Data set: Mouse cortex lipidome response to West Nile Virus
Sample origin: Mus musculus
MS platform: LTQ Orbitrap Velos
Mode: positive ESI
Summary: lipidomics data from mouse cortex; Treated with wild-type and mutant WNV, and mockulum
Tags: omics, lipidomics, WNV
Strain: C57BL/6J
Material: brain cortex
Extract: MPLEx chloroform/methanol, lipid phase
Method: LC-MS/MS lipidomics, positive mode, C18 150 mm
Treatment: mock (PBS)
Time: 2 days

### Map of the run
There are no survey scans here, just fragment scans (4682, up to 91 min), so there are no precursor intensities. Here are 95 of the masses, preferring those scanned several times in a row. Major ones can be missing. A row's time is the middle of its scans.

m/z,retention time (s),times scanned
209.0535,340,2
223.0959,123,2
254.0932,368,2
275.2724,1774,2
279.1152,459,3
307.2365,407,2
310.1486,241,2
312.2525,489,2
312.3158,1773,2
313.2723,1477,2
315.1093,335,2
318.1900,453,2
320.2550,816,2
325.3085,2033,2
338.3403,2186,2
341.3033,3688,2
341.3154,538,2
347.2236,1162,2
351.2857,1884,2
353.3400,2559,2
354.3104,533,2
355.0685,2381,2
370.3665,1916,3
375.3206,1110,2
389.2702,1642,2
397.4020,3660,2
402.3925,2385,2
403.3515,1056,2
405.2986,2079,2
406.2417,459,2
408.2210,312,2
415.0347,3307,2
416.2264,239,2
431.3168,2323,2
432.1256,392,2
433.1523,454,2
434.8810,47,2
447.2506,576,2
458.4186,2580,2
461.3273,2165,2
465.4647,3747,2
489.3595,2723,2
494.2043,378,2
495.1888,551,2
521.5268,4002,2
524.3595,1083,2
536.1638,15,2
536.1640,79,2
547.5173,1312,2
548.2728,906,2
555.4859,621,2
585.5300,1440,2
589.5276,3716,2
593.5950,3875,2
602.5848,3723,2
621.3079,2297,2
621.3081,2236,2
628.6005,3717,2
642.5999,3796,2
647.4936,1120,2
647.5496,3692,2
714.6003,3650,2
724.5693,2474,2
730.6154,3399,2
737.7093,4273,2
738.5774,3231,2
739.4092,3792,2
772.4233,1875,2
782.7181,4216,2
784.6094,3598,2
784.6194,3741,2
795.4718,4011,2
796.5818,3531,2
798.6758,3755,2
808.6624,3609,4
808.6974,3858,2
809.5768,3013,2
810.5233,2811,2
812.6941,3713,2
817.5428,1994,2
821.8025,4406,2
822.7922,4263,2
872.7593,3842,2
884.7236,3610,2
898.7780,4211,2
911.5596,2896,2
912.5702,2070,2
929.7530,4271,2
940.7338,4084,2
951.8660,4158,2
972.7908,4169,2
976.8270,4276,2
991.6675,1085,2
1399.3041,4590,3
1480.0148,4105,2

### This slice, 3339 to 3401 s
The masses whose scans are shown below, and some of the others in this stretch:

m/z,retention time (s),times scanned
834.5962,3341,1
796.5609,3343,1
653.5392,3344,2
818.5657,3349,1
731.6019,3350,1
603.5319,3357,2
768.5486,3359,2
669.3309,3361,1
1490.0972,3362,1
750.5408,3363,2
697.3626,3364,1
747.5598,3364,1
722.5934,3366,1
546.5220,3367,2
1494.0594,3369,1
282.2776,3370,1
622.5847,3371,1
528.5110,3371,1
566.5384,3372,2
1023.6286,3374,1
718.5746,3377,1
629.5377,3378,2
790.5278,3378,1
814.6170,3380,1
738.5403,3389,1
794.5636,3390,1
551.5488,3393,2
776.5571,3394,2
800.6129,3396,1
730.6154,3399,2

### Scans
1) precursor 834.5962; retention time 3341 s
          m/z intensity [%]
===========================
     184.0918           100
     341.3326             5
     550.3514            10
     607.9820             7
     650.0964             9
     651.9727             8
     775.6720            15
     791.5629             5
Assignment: Tentative composition C48H85NO8P+. Some main peaks are unassigned, so the spectrum may be mixed.

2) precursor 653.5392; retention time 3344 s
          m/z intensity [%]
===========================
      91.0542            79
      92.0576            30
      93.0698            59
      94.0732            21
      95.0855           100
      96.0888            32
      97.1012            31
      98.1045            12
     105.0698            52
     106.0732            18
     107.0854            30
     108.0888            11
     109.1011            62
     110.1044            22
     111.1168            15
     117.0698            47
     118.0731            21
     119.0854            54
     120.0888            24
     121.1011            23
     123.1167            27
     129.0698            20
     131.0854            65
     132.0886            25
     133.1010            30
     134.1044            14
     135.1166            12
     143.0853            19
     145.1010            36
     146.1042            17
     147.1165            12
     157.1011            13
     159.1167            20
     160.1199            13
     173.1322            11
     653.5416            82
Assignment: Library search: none. No confident formula. Low-mass fragments fit 173.1322 C13H17+, 159.1167 C12H15+, 157.1011 C12H13+, 147.1165 C11H15+, 145.1010 C11H13+, 143.0853 C11H11+, 135.1166 C10H15+, 133.1010 C10H13+, 131.0854 C10H11+, 129.0698 C10H9+, 123.1167 C9H15+, 121.1011 C9H13+, 119.0854 C9H11+, 117.0698 C9H9+, 111.1168 C8H15+, 109.1011 C8H13+, 107.0854 C8H11+, 105.0698 C8H9+, 97.1012 C7H13+, 95.0855 C7H11+, 93.0698 C7H9+, 91.0542 C7H7+. Commonly read as 91.0542 (benzyl or tropylium), though other structures fit.

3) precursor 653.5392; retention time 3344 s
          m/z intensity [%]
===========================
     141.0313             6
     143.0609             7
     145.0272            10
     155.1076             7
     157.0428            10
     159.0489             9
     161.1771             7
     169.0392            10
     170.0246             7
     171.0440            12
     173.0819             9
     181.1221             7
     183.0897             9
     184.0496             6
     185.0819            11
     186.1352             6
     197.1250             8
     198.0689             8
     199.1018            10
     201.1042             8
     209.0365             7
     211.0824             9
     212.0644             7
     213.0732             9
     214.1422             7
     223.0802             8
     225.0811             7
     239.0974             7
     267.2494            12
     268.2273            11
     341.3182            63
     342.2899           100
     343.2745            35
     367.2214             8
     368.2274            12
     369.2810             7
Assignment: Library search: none. No confident formula. Low-mass fragments fit 173.0819 C9H9N4+.

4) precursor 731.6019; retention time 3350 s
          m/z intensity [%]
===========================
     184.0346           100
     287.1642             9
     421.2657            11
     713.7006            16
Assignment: Tentative composition C41H84N2O6P+. This scan alone may not settle the call. Some main peaks are unassigned, so the spectrum may be mixed.

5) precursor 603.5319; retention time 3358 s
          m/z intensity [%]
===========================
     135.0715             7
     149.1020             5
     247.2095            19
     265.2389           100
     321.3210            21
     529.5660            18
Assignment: Tentative composition C39H71O4+.

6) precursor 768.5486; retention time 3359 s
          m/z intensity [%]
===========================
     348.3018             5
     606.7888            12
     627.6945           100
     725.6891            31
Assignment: Tentative composition C41H80NNaO8P+. Some main peaks are unassigned, so the spectrum may be mixed.

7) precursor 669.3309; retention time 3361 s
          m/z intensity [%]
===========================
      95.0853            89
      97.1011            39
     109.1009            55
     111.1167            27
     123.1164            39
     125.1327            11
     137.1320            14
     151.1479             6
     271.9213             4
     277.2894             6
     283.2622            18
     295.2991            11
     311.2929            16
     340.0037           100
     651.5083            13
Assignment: Tentative composition C34H55O9P2+. The call may need more than this one scan. (p = 0.52).
Annotated peaks:
  95.0853 = C7H11+
  97.1011 = C7H13+
  109.1009 = C8H13+
  111.1167 = C8H15+
  123.1164 = C9H15+
  125.1327 = C9H17+
  137.1320 = C10H17+
  151.1479 = C11H19+
  277.2894 = C20H37+
  283.2622 = C18H35O2+
  295.2991 = C20H39O+
  311.2929 = C20H39O2+
  340.0037 = C17H10O4P2+•

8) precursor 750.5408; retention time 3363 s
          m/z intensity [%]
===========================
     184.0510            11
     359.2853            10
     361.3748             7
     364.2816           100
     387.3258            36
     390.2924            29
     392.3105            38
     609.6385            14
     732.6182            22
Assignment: Tentative composition C43H77NO7P+. This scan alone may not settle the call.

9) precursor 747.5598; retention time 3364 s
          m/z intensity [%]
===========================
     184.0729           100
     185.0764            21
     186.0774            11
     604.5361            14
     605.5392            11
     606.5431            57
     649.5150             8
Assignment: Tentative composition C40H80N2O8P+. This scan alone may not settle the call. (p = 0.77).
Annotated peaks:
  184.0729 = C5H15NO4P+
  606.5431 = C38H72NO4+

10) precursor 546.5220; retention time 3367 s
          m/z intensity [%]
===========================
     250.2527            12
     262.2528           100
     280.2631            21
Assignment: A weak lead: Cer 36:2;O2, C36H69NO3, [M+H-H2O]+. (p = 0.63).
Annotated peaks:
  250.2527 = C17H32N+
  262.2528 = C18H32N+
  280.2631 = C18H34NO+

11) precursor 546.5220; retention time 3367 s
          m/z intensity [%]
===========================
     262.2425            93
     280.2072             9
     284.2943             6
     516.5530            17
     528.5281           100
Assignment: The ion is C36H68NO2+. This scan alone may not settle the call. Some main peaks are unassigned, so the spectrum may be mixed.

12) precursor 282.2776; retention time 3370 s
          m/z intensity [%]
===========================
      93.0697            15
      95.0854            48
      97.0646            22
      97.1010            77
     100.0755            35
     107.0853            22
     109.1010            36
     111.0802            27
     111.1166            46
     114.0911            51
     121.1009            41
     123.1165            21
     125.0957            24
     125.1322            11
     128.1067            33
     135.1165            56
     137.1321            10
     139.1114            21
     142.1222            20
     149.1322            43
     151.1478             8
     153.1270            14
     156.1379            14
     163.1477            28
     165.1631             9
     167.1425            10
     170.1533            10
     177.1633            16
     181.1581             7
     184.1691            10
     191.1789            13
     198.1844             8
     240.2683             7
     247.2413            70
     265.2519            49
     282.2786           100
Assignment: A weak lead: FA 18:1 amide, C18H35NO, [M+H]+. (p = 0.53).
Annotated peaks:
  93.0697 = C7H9+
  95.0854 = C7H11+
  97.0646 = C6H9O+
  97.1010 = C7H13+
  100.0755 = C5H10NO+
  107.0853 = C8H11+
  109.1010 = C8H13+
  111.0802 = C7H11O+
  111.1166 = C8H15+
  114.0911 = C6H12NO+
  121.1009 = C9H13+
  123.1165 = C9H15+
  125.0957 = C8H13O+
  125.1322 = C9H17+
  128.1067 = C7H14NO+
  135.1165 = C10H15+
  137.1321 = C10H17+
  139.1114 = C9H15O+
  142.1222 = C8H16NO+
  149.1322 = C11H17+
  151.1478 = C11H19+
  153.1270 = C10H17O+
  156.1379 = C9H18NO+
  165.1631 = C12H21+
  167.1425 = C11H19O+
  170.1533 = C10H20NO+
  181.1581 = C12H21O+
  184.1691 = C11H22NO+ loss of C7H14
  198.1844 = C12H24NO+ loss of C6H12
  240.2683 = C16H34N+ loss of C2H2O
  247.2413 = C18H31+ loss of H2O + NH3
  265.2519 = C18H33O+ loss of NH3
  282.2786 = C18H36NO+ (precursor)

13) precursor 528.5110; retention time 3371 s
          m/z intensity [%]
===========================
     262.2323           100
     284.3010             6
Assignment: Tentative composition C36H66NO+. This ion alone may not settle the call. Some main peaks are unassigned, so the spectrum may be mixed.

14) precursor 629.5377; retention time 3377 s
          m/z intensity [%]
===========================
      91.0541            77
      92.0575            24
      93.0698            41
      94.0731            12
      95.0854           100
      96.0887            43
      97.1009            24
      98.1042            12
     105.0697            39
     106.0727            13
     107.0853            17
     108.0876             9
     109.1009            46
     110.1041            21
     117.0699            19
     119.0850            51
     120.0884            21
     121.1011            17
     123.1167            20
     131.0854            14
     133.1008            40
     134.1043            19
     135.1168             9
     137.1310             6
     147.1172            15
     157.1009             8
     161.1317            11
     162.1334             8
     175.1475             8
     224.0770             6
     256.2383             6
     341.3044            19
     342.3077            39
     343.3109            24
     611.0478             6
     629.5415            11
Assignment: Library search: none. No confident formula. Low-mass fragments fit 161.1317 C12H17+, 157.1009 C12H13+, 135.1168 C10H15+, 133.1008 C10H13+, 131.0854 C10H11+, 123.1167 C9H15+, 121.1011 C9H13+, 119.0850 C9H11+, 117.0699 C9H9+, 109.1009 C8H13+, 107.0853 C8H11+, 105.0697 C8H9+, 97.1009 C7H13+, 95.0854 C7H11+, 93.0698 C7H9+, 91.0541 C7H7+. Commonly read as 91.0541 (benzyl or tropylium), though other structures fit.

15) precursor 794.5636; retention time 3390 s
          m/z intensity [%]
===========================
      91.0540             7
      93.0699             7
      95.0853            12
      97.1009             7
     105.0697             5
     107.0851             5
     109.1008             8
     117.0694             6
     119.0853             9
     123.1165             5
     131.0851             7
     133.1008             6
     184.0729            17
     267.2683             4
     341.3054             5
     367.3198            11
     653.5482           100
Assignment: The ion is C45H81NO8P+. (p = 1.00).
Annotated peaks:
  91.0540 = C7H7+
  93.0699 = C7H9+
  95.0853 = C7H11+
  97.1009 = C7H13+
  105.0697 = C8H9+
  107.0851 = C8H11+
  109.1008 = C8H13+
  117.0694 = C9H9+
  119.0853 = C9H11+
  123.1165 = C9H15+
  131.0851 = C10H11+
  133.1008 = C10H13+
  184.0729 = C5H15NO4P+
  267.2683 = C18H35O+
  341.3054 = C21H41O3+
  367.3198 = C23H43O3+
  653.5482 = C43H73O4+

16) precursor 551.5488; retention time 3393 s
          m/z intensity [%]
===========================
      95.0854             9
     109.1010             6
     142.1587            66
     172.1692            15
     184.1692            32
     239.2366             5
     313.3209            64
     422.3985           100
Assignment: Likely formula C35H70N2O2 ([M+H]+, ion C35H71N2O2+). (p = 0.99).
Annotated peaks:
  95.0854 = C7H11+
  109.1010 = C8H13+
  142.1587 = C9H20N+
  172.1692 = C10H22NO+
  184.1692 = C11H22NO+
  239.2366 = C16H31O+
  313.3209 = C19H41N2O+
  422.3985 = C27H52NO2+

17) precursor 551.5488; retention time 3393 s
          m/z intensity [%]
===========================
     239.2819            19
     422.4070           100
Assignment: The ion is C35H71N2O2+. This scan alone may not settle the call.

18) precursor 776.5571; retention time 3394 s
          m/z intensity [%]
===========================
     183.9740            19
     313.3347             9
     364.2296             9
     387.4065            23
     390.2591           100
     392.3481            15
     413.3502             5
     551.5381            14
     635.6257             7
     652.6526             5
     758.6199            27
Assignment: Tentative composition C45H79NO7P+. This scan alone may not settle the call.

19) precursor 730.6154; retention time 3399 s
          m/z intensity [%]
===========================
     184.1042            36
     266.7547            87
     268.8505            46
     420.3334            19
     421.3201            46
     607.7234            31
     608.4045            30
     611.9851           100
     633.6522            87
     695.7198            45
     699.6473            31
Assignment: The ion is C42H84NO8+. This scan alone may not settle the call.

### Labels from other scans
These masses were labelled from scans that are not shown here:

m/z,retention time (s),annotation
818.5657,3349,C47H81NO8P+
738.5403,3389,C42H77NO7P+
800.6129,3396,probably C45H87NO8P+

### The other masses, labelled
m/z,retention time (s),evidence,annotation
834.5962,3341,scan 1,tentatively C48H85NO8P+ (the spectrum may be mixed)
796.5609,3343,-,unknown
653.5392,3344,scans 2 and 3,unknown
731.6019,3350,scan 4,tentatively C41H84N2O6P+ (the spectrum may be mixed)
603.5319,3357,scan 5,tentatively C39H71O4+
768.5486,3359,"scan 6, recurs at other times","tentatively C41H80NNaO8P+ (the spectrum may be mixed) (perhaps background, or a peak's tail)"
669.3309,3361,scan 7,tentatively C34H55O9P2+
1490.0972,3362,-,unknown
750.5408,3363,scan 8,tentatively C43H77NO7P+
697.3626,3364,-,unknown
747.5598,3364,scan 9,tentatively C40H80N2O8P+
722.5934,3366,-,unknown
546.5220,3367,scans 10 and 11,"tentatively Cer 36:2;O2, C36H69NO3 [M+H-H2O]+"
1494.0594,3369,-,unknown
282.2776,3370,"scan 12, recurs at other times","tentatively FA 18:1 amide, C18H35NO [M+H]+, usually a lab contaminant (perhaps background, or a peak's tail)"
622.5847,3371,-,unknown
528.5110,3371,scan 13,tentatively C36H66NO+ (the spectrum may be mixed)
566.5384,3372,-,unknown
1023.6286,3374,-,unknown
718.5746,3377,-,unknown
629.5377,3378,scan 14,unknown
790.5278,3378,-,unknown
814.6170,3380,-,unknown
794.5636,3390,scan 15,C45H81NO8P+
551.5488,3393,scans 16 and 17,probably C35H70N2O2 [M+H]+
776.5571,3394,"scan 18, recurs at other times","tentatively C45H79NO7P+ (perhaps background, or a peak's tail)"
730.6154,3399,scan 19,probably C42H84NO8+